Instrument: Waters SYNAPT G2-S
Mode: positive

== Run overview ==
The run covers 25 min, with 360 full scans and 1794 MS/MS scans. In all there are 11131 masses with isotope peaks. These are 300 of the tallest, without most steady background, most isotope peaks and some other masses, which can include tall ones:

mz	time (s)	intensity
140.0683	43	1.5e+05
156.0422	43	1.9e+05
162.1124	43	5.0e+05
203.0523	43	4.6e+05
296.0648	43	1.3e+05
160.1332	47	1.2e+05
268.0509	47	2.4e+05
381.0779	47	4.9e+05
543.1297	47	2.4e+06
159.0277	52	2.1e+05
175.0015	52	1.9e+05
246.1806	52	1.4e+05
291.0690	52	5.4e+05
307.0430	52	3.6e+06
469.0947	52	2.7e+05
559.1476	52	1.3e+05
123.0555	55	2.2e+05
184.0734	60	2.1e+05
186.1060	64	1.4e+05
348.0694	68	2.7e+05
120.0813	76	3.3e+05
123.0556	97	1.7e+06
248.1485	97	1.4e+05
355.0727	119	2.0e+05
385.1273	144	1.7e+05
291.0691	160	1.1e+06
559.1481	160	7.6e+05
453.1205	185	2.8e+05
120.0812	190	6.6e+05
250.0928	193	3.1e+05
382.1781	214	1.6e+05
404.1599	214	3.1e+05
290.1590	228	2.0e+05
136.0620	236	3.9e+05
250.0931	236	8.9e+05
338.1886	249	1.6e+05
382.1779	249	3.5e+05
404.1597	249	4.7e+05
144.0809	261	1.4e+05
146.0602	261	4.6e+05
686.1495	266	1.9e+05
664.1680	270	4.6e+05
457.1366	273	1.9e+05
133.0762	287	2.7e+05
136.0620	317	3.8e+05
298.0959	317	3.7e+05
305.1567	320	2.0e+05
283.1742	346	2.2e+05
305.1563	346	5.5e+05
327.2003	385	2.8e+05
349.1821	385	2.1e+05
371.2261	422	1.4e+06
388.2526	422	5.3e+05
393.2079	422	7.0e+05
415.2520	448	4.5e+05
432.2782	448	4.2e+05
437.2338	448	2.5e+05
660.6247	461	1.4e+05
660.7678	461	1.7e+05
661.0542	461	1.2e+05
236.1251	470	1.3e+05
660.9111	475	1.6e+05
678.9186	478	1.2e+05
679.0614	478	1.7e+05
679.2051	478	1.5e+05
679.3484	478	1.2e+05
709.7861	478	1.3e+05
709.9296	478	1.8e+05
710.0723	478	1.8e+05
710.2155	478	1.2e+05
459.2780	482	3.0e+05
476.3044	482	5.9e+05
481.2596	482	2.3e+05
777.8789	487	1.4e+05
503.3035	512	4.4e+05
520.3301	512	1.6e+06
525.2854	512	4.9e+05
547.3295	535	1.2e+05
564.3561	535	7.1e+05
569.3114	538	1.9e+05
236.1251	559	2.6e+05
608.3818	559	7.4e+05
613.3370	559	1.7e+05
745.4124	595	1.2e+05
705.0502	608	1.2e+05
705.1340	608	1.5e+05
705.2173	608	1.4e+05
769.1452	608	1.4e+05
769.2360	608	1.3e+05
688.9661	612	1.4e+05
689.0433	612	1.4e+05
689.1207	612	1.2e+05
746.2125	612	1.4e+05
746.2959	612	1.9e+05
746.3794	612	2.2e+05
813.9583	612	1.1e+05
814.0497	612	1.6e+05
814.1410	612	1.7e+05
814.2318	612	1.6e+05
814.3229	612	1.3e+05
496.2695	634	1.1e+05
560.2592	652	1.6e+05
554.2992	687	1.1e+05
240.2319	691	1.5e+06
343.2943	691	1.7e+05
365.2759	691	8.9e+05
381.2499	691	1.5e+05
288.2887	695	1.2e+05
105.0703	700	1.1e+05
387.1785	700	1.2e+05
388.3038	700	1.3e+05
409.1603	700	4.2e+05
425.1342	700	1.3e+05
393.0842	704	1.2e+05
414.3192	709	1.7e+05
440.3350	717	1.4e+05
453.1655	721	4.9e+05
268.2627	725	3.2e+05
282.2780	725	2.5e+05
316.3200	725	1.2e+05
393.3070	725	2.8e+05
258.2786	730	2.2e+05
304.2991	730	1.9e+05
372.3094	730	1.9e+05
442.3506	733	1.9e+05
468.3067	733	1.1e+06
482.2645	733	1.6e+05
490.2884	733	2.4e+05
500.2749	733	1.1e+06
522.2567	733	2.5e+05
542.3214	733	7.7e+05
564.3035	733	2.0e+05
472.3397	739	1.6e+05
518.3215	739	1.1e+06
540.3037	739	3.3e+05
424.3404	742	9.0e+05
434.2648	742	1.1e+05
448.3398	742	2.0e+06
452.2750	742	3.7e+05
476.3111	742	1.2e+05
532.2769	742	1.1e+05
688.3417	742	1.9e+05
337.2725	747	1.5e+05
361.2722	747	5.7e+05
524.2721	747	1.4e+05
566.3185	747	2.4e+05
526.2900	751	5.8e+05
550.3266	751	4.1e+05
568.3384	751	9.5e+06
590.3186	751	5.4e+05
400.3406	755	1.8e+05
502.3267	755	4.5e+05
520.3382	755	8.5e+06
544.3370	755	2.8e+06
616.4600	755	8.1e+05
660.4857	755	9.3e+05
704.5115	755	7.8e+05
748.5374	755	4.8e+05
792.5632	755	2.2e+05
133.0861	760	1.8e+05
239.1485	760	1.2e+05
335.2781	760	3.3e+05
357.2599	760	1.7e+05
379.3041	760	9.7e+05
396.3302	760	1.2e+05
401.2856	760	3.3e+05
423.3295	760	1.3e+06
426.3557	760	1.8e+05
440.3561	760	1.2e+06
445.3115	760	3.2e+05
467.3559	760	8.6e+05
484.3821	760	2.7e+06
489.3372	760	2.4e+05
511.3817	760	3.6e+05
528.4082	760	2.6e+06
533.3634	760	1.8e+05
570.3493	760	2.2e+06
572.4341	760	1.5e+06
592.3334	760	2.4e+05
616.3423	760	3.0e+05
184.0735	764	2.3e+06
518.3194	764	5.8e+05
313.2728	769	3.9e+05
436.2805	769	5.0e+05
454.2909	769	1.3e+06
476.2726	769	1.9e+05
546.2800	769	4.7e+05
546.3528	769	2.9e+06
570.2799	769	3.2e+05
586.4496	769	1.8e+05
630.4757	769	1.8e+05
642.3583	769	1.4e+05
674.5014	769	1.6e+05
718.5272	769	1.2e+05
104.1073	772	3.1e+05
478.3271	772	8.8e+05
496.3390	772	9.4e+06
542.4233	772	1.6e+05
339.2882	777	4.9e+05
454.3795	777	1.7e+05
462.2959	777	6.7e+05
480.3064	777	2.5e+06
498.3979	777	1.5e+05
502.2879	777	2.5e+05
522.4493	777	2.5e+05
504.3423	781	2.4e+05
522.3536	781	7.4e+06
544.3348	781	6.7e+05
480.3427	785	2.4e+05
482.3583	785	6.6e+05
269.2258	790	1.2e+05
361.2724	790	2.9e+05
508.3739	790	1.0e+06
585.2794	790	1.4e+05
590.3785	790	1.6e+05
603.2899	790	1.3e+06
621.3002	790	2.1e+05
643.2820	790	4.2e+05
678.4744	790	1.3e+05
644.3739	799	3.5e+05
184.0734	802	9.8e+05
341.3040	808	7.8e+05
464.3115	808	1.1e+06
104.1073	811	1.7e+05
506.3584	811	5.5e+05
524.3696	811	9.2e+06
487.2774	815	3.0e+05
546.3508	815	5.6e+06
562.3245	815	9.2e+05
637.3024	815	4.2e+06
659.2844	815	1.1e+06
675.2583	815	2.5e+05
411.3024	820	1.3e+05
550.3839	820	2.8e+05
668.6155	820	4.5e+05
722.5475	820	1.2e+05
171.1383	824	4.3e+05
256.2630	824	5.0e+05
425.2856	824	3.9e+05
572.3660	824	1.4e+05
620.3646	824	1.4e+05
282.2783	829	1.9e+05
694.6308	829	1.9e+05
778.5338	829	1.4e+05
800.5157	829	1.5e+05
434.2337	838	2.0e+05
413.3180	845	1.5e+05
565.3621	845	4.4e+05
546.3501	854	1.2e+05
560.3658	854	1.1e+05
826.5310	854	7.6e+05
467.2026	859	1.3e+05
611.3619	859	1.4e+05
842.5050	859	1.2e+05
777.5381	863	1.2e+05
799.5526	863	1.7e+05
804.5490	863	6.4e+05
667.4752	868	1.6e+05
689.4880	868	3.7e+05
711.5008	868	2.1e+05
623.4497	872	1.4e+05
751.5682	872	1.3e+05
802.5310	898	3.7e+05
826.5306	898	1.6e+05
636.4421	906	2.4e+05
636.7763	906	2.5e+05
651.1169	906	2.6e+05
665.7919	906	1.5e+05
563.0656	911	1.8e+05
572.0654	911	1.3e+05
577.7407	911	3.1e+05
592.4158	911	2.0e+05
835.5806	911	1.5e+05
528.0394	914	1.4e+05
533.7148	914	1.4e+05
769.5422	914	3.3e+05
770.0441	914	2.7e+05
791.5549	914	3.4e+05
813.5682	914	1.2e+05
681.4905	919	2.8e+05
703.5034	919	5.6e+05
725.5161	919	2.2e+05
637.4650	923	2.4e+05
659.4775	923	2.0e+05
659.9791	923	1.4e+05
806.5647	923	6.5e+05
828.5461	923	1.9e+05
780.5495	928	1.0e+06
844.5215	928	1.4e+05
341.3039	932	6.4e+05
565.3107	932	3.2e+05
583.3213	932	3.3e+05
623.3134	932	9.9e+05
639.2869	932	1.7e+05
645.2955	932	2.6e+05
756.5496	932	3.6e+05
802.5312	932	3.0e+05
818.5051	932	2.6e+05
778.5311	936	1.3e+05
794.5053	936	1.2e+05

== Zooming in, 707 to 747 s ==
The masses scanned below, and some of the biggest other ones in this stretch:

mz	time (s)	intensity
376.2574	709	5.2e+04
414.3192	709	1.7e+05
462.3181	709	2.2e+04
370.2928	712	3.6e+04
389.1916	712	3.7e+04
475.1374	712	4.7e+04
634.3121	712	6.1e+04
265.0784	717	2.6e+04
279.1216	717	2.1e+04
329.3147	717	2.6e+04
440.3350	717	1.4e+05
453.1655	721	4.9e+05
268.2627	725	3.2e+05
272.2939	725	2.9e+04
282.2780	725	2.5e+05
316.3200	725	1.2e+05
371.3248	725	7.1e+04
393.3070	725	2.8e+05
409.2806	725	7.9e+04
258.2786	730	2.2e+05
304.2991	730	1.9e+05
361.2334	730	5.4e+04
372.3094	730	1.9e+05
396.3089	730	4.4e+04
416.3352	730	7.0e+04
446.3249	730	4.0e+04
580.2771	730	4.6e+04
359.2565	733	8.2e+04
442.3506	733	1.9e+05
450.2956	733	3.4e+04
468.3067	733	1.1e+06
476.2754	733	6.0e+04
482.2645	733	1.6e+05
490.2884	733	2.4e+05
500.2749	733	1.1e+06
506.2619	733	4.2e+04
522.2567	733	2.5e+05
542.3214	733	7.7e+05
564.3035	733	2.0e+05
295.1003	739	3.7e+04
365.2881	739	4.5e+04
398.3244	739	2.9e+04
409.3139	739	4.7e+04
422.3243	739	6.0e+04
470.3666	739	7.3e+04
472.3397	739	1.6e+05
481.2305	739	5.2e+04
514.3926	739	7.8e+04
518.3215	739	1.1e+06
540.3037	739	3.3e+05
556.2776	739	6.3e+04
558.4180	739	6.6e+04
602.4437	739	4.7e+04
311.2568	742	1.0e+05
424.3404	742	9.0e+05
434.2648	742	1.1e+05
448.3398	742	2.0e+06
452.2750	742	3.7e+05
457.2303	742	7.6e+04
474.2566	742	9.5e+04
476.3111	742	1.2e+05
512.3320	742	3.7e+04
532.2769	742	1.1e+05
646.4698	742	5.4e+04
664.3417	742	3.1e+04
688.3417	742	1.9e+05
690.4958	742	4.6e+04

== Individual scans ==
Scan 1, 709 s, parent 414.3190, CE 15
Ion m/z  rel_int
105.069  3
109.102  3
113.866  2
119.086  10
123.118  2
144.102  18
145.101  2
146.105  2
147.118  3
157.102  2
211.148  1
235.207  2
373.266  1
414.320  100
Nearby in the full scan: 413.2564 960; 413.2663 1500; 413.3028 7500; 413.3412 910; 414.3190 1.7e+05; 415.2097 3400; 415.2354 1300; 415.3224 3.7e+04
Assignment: Tentative composition C23H44NO5+.
Peak formulas, by exact mass: 109.102 C8H13+; 119.086 C9H11+; 123.118 C9H15+; 144.102 C7H14NO2+; 145.101 C11H13+; 147.118 C11H15+; 157.102 C12H13+; 211.148 C16H19+; 414.320 C23H44NO5+ (precursor)

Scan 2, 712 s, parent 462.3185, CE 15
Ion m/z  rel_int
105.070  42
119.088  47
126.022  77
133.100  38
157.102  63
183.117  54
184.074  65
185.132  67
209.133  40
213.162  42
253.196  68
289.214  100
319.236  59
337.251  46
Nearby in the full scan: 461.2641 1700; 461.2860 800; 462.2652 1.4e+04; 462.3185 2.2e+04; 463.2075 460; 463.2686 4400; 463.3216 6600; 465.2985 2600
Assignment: Small ions: 157.102 C12H13+, 105.070 C8H9+.

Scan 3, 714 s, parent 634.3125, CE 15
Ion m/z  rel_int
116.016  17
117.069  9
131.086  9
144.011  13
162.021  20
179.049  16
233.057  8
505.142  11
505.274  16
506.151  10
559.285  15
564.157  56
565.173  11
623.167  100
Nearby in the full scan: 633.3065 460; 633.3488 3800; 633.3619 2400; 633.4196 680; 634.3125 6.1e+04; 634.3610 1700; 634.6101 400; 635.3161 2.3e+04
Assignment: Tentative composition C32H48N3O8S+. Much of the strong signal is not assigned to this ion.

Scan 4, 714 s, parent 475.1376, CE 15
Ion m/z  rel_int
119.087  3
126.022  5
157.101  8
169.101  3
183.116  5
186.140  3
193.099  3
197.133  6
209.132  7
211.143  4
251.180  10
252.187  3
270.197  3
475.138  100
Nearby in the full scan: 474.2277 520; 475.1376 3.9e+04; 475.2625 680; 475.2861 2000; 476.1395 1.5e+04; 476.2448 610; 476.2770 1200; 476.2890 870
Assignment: Small ions: 169.101 C13H13+, 157.101 C12H13+.

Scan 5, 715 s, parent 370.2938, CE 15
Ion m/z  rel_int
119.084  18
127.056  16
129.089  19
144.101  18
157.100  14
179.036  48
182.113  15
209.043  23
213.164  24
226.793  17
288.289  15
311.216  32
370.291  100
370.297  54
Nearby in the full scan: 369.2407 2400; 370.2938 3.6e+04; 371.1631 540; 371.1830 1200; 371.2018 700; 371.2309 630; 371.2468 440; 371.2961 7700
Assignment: Small ions: 157.100 C12H13+.

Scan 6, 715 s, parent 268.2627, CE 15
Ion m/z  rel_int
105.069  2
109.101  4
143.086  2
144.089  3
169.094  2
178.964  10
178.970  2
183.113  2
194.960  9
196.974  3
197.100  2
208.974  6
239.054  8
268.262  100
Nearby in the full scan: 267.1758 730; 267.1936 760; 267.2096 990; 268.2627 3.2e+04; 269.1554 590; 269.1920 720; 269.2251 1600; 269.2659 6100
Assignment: Ion formula C17H34NO+; adduct and structure open. This scan alone may not settle the call.

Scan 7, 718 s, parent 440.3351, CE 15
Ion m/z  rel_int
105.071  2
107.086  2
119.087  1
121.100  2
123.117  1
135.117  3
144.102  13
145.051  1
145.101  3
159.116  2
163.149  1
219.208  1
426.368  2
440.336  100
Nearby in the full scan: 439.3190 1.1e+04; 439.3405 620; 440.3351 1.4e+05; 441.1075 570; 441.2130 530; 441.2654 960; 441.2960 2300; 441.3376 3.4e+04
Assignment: C25H46NO5+; most likely C25H45NO5 as [M+H]+. No structure assigned.
Peak formulas, by exact mass: 105.071 C8H9+; 107.086 C8H11+; 123.117 C9H15+; 135.117 C10H15+; 144.102 C7H14NO2+; 145.101 C11H13+; 159.116 C12H15+; 163.149 C12H19+; 440.336 C25H46NO5+ (precursor)
Ranked candidates for C25H45NO5 [M+H]+: CCCCCC=CCC=CCCCCCC(O)CC(=O)OC(CCC(=O)[O-])[N+](C)(C)C (in silico) 0.15; something else 0.85

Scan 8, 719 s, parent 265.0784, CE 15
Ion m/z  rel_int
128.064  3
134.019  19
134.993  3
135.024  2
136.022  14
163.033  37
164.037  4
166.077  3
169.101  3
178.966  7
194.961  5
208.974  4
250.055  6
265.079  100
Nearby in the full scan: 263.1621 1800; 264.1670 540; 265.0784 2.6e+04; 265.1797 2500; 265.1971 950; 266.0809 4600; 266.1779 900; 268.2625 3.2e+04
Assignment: Formula candidates: C16H13N2S+, score 0.70. Top candidate: [M+H]+ of C16H12N2S. If C16H13N2S+: fragments: 163.033 C8H7N2S+, 136.022 C7H6NS+.

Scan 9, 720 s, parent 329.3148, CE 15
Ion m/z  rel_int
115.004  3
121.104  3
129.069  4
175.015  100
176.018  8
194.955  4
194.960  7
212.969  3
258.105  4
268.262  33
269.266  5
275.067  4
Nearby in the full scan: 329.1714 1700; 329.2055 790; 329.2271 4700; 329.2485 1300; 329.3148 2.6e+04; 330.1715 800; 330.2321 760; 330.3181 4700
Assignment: Ion formula C19H41N2O2+; adduct and structure open. This scan alone may not settle the call. Much of the strong signal is not assigned to this ion.

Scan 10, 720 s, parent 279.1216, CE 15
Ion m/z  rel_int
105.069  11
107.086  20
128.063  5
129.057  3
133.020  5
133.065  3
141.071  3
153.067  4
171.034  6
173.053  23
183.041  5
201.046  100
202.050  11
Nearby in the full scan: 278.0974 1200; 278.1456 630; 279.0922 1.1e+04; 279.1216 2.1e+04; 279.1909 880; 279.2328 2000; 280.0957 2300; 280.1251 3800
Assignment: Tentative composition C15H19O5+. Much of the strong signal is not assigned to this ion. The spectrum may be mixed.

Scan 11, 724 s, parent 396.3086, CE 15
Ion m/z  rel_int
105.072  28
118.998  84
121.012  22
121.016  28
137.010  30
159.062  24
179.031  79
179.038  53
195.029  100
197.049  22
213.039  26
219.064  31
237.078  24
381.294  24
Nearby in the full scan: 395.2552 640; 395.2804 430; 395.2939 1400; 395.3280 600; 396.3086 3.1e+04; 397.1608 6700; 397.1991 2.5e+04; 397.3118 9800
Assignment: Tentative composition C23H42NO4+. This scan alone may not settle the call. Much of the strong signal is not assigned to this ion.

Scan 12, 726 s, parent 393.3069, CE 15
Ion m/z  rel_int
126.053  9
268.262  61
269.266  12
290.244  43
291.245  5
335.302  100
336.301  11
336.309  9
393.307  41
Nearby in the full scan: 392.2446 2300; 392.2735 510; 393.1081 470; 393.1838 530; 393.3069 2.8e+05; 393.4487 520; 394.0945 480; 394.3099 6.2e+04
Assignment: [M+Na]+ of C21H42N2O3; probably Myristamidopropyl betaine, CCCCCCCCCCCCCC(=O)NCCC[N+](C)(C)CC(=O)[O-] or a near isomer. Likely class: Carboxylic acids and derivatives.
Peak formulas, by exact mass: 126.053 C4H9NNaO2+; 268.262 C17H34NO+; 290.244 C17H33NNaO+; 335.302 C19H40N2NaO+ (loss of C2H2O2); 393.307 C21H42N2NaO3+ (precursor)

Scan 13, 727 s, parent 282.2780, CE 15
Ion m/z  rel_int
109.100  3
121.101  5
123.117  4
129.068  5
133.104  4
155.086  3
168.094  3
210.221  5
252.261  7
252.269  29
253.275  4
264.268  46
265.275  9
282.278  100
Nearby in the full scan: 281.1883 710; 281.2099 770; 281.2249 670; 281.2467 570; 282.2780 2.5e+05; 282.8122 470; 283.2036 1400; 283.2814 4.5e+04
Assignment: Ion formula C18H36NO+; adduct and structure open.
Peak formulas, by exact mass: 121.101 C9H13+; 123.117 C9H15+; 210.221 C14H28N+ (loss of C4H8O); 252.269 C17H34N+ (loss of CH2O); 264.268 C18H34N+ (loss of H2O); 282.278 C18H36NO+ (precursor)

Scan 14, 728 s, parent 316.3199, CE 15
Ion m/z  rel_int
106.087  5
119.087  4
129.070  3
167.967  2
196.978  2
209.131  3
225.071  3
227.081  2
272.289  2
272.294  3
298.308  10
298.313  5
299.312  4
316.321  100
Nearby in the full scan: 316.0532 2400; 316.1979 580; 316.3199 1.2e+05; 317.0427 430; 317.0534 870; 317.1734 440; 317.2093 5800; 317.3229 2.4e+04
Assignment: Tentative composition C19H42NO2+. This scan alone may not settle the call.

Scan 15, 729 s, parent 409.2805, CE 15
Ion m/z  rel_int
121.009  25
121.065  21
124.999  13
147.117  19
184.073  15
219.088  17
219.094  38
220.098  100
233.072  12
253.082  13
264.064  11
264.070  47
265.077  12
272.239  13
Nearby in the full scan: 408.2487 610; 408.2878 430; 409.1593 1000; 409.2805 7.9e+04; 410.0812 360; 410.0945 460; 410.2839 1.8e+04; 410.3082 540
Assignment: Comes out with scan 12, and together they fit one molecule, C21H42N2O3, as [M+Na]+ there and [M+K]+ here. So this ion is probably C21H42KN2O3+.

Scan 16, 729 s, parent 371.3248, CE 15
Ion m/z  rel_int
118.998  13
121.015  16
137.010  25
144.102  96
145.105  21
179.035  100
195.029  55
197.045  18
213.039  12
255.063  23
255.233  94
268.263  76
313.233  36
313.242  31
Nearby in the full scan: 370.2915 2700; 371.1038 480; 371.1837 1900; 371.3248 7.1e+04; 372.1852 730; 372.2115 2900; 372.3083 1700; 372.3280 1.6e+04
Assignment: Comes out with scan 12, and the two masses fit one molecule, C21H42N2O3, as [M+Na]+ there and [M+H]+ here. The ion is then C21H43N2O3+.

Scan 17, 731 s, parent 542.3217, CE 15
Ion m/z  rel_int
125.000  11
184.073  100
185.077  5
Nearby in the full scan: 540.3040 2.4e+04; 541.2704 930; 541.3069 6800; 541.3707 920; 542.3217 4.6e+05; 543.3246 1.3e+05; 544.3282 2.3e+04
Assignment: Probably LPC 20:5, C28H48NO7P, as [M+H]+.
Peak formulas, by exact mass: 125.000 C2H6O4P+; 184.073 C5H15NO4P+

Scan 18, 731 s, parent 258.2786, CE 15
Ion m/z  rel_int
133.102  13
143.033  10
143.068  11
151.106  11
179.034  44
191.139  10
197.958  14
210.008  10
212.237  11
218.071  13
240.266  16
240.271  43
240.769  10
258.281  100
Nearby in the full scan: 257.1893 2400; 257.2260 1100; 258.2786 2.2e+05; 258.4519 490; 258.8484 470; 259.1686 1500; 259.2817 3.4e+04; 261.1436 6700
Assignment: Ion formula C16H36NO+; adduct and structure open. This scan alone may not settle the call.

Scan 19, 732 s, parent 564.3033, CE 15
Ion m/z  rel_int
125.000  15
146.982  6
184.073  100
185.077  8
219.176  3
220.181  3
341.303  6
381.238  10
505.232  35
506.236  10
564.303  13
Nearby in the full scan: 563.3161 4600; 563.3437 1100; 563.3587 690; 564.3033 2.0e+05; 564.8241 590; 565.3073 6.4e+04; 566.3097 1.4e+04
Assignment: Elutes with scan 17, and together they fit one molecule, C28H48NO7P, as [M+H]+ there and [M+Na]+ here. So this ion is probably C28H48NNaO7P+.
Peak formulas, by exact mass: 146.982 C2H5NaO4P+; 341.303 C21H41O3+; 505.232 C25H39NaO7P+ (loss of C3H9N); 564.303 C28H48NNaO7P+ (precursor)

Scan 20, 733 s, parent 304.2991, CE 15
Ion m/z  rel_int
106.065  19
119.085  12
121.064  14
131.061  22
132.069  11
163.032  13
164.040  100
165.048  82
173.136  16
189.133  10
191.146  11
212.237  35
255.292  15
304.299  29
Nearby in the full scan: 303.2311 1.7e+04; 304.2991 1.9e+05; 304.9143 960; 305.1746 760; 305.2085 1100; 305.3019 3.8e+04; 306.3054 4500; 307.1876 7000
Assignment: Tentative composition C21H38N+. This scan alone may not settle the call. Much of the strong signal is not assigned to this ion.

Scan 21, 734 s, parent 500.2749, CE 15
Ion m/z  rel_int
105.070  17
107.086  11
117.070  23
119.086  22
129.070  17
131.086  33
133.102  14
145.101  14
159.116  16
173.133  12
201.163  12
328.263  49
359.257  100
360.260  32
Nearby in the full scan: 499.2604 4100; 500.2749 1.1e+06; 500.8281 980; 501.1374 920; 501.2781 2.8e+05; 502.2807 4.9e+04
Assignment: lysophosphatidylethanolamine; LPE 20:5; C25H42NO7P; [M+H]+.
Peak formulas, by exact mass: 105.070 C8H9+; 107.086 C8H11+; 117.070 C9H9+; 119.086 C9H11+; 129.070 C10H9+; 131.086 C10H11+; 133.102 C10H13+; 145.101 C11H13+; 159.116 C12H15+; 173.133 C13H17+; 201.163 C15H21+; 328.263 C22H34NO+; 359.257 C23H35O3+

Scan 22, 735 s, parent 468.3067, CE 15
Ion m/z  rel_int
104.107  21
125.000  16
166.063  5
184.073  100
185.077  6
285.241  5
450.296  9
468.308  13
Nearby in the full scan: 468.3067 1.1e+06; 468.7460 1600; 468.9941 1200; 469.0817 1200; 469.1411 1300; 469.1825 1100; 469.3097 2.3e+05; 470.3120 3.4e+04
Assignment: Fragments are those of a lysophosphatidylcholine. Mass fits LPC 14:0, C22H46NO7P, as [M+H]+.
Peak formulas, by exact mass: 104.107 C5H14NO+; 125.000 C2H6O4P+; 166.063 C5H13NO3P+; 184.073 C5H15NO4P+; 450.296 C22H45NO6P+ (loss of H2O); 468.308 C22H47NO7P+ (precursor)

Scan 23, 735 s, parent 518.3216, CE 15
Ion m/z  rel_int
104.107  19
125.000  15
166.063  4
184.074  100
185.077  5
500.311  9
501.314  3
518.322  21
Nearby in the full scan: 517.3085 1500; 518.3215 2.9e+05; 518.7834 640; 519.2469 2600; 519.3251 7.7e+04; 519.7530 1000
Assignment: lysophosphatidylcholine; LPC 18:3; C26H48NO7P; [M+H]+. Double-bond position and branching are not determined.
Peak formulas, by exact mass: 104.107 C5H14NO+; 125.000 C2H6O4P+; 184.074 C5H15NO4P+; 518.322 C26H49NO7P+ (precursor)

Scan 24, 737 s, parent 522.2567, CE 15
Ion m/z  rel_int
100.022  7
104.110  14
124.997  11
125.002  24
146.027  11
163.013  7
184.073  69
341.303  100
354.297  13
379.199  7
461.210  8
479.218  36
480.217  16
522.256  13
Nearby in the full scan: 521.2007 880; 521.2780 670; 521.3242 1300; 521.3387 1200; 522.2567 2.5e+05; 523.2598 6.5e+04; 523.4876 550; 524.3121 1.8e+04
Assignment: Comes out with scan 21, and together they fit one molecule, C25H42NO7P, as [M+H]+ there and [M+Na]+ here. Probably LPE 20:5, C25H42NO7P, as [M+Na]+. This ion alone may not settle the call.
Peak formulas, by exact mass: 163.013 C3H9NaO4P+; 341.303 C21H41O3+; 479.218 C23H37NaO7P+ (loss of C2H5N); 522.256 C25H42NNaO7P+ (precursor)

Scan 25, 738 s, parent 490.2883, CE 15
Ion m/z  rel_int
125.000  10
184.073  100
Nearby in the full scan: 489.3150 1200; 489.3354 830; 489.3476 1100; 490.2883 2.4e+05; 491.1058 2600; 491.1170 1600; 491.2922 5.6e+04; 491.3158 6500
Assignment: Elutes with scan 22, and the two masses fit one molecule, C22H46NO7P, as [M+H]+ there and [M+Na]+ here. Going by this scan only: A weak lead: LPC 16:3, C24H44NO7P, [M+H]+.
Peak formulas, by exact mass: 125.000 C2H6O4P+; 184.073 C5H15NO4P+

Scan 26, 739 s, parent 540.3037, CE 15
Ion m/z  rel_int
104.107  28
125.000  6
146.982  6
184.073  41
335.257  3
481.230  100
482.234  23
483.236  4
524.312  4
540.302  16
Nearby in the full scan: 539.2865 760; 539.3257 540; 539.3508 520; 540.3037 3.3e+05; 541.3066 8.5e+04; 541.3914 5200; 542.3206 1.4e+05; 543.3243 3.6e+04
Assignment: Appears at about the same time as scan 23, and together they fit one molecule, C26H48NO7P, as [M+H]+ there and [M+Na]+ here. The ion is then C26H48NNaO7P+.
Peak formulas, by exact mass: 104.107 C5H14NO+; 146.982 C2H5NaO4P+; 481.230 C23H39NaO7P+ (loss of C3H9N); 540.302 C26H48NNaO7P+ (precursor)

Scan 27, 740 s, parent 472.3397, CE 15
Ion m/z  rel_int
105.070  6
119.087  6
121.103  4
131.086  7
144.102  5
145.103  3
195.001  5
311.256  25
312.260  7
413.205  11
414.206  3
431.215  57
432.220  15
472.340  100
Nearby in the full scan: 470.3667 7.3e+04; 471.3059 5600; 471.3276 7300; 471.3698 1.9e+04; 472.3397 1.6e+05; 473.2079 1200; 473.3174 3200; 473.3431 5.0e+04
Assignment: Small ions: 144.102 C7H14NO2+, 131.086 C10H11+, 105.070 C8H9+.

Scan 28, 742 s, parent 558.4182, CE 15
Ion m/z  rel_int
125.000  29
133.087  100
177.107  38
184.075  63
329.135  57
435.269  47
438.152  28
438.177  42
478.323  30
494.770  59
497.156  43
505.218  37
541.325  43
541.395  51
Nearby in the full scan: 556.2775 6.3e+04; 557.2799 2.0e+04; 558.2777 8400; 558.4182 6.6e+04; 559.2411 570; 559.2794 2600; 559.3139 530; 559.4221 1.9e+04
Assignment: Mass differences fit NH3 to 541.395. Small ions: 133.087 C6H13O3+.

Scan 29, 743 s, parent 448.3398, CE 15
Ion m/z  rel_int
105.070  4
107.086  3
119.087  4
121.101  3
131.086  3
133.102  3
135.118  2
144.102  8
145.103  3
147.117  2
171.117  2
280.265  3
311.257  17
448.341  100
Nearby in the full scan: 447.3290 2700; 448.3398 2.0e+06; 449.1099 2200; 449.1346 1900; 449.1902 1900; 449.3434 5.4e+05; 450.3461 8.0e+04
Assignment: Ion formula C27H46NO4+; adduct and structure open.
Peak formulas, by exact mass: 105.070 C8H9+; 107.086 C8H11+; 121.101 C9H13+; 131.086 C10H11+; 133.102 C10H13+; 144.102 C7H14NO2+; 147.117 C11H15+; 171.117 C13H15+; 280.265 C18H34NO+; 311.257 C19H35O3+; 448.341 C27H46NO4+ (precursor)

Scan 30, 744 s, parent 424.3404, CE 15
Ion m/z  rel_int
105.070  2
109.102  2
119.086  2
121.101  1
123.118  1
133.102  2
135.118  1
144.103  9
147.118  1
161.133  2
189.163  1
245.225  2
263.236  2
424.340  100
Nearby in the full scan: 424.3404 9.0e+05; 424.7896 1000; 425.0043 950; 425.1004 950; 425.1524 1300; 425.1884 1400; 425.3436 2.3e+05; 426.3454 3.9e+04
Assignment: Ion formula C25H46NO4+; adduct and structure open. This scan alone may not settle the call.
Peak formulas, by exact mass: 105.070 C8H9+; 109.102 C8H13+; 119.086 C9H11+; 121.101 C9H13+; 123.118 C9H15+; 144.103 C7H14NO2+; 147.118 C11H15+; 161.133 C12H17+; 189.163 C14H21+; 424.340 C25H46NO4+ (precursor)

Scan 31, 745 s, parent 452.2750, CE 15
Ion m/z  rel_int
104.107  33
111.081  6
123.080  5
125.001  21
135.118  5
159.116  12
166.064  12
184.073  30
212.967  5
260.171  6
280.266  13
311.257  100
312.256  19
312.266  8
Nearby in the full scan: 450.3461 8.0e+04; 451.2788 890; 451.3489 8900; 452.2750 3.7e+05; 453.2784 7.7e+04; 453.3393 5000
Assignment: Ion formula C21H43NO7P+; adduct and structure open.
Peak formulas, by exact mass: 104.107 C5H14NO+; 111.081 C7H11O+; 123.080 C8H11O+; 125.001 C2H6O4P+; 166.064 C5H13NO3P+; 184.073 C5H15NO4P+; 311.257 C19H35O3+

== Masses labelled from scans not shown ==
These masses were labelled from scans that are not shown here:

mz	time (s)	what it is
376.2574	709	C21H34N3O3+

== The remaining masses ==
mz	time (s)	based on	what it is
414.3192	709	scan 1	tentatively C23H44NO5+
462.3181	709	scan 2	unknown
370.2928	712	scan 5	unknown
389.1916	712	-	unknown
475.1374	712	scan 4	unknown
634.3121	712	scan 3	tentatively C32H48N3O8S+ (the spectrum may be mixed)
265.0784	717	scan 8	unknown
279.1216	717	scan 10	tentatively C15H19O5+ (the spectrum may be mixed)
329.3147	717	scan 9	probably C19H41N2O2+ (the spectrum may be mixed)
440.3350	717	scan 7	probably C25H45NO5 [M+H]+
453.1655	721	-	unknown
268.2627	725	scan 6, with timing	C17H34NO+, probably an in-source fragment of the molecule that gives 393.3070 (likely Myristamidopropyl betaine or an isomer), usually a lab contaminant
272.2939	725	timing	probably an in-source fragment of the molecule that gives 316.3200 (tentatively C19H42NO2+)
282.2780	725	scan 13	C18H36NO+
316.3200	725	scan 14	tentatively C19H42NO2+
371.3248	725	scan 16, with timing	probably [M+H]+ of the molecule that gives 393.3070 (likely Myristamidopropyl betaine or an isomer), usually a lab contaminant
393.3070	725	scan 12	likely Myristamidopropyl betaine or an isomer, C21H42N2O3 [M+Na]+, usually a lab contaminant
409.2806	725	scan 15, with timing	probably [M+K]+ of the molecule that gives 393.3070 (likely Myristamidopropyl betaine or an isomer), usually a lab contaminant
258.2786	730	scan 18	probably C16H36NO+
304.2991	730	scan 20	tentatively C21H38N+ (the spectrum may be mixed)
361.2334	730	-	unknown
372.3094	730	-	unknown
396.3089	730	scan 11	tentatively C23H42NO4+ (the spectrum may be mixed)
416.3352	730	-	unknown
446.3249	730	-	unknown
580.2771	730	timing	probably [M+K]+ of the molecule that gives 542.3214 (likely LPC 20:5)
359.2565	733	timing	probably an in-source fragment of the molecule that gives 500.2749 (LPE 20:5)
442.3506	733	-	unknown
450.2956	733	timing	probably [M+H-H2O]+ of the molecule that gives 468.3067 (LPC 14:0)
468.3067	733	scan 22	LPC 14:0, C22H46NO7P [M+H]+
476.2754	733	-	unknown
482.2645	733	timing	probably [M+H-H2O]+ of the molecule that gives 500.2749 (LPE 20:5)
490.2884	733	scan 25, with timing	tentatively LPC 16:3, C24H44NO7P [M+H]+, though it may just be [M+Na]+ of the molecule that gives 468.3067 (LPC 14:0)
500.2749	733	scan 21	LPE 20:5, C25H42NO7P [M+H]+
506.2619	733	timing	probably [M+K]+ of the molecule that gives 468.3067 (LPC 14:0)
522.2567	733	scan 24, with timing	probably [M+Na]+ of the molecule that gives 500.2749 (LPE 20:5)
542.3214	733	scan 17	likely LPC 20:5, C28H48NO7P [M+H]+
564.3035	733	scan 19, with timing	probably [M+Na]+ of the molecule that gives 542.3214 (likely LPC 20:5)
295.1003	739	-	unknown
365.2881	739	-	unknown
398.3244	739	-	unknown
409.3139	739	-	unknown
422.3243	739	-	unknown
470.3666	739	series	likely a PEG-type polymer or detergent, in a series 44.026 Da apart in neutral mass
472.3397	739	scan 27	unknown
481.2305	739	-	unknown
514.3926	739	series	likely a PEG-type polymer or detergent, in a series 44.026 Da apart in neutral mass
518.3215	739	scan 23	LPC 18:3, C26H48NO7P [M+H]+
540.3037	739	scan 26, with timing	probably [M+Na]+ of the molecule that gives 518.3215 (LPC 18:3)
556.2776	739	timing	probably [M+K]+ of the molecule that gives 518.3215 (LPC 18:3)
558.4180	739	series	likely a PEG-type polymer or detergent, in a series 44.026 Da apart in neutral mass
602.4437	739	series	likely a PEG-type polymer or detergent, in a series 44.026 Da apart in neutral mass
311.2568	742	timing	probably an in-source fragment of the molecule that gives 448.3398 (C27H46NO4+)
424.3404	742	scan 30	probably C25H46NO4+
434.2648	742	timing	probably [M+H-H2O]+ of the molecule that gives 452.2750 (C21H42NO7P)
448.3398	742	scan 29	C27H46NO4+
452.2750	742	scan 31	C21H43NO7P+, which with 474.2566 and 434.2648 fits [M+H]+ of C21H42NO7P
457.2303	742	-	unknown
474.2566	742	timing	probably [M+Na]+ of the molecule that gives 452.2750 (C21H42NO7P)
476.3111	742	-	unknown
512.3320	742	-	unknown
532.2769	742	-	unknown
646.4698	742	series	likely a PEG-type polymer or detergent, in a series 44.026 Da apart in neutral mass
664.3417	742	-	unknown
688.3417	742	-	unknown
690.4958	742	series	likely a PEG-type polymer or detergent, in a series 44.026 Da apart in neutral mass

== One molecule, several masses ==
- At 725 s, 4 masses probably come from one molecule, likely Myristamidopropyl betaine or an isomer (C21H42N2O3), usually a lab contaminant: 393.3070 [M+Na]+, 371.3248 [M+H]+, 409.2806 [M+K]+ and 268.2627 fragment.
- At 733 s, 4 masses probably come from one molecule, LPE 20:5 (C25H42NO7P): 500.2749 [M+H]+, 522.2567 [M+Na]+, 482.2645 [M+H-H2O]+ and 359.2565 fragment.
- At 733 s, 3 masses probably come from one molecule, LPC 14:0 (C22H46NO7P): 468.3067 [M+H]+, 506.2619 [M+K]+ and 450.2956 [M+H-H2O]+.
- At 733 s, 3 masses probably come from one molecule, likely LPC 20:5 (C28H48NO7P): 542.3214 [M+H]+, 564.3035 [M+Na]+ and 580.2771 [M+K]+.
- At 739 s, 3 masses probably come from one molecule, LPC 18:3 (C26H48NO7P): 518.3215 [M+H]+, 540.3037 [M+Na]+ and 556.2776 [M+K]+.
- At 742 s, 3 masses probably come from one molecule, C21H42NO7P: 452.2750 [M+H]+, 474.2566 [M+Na]+ and 434.2648 [M+H-H2O]+.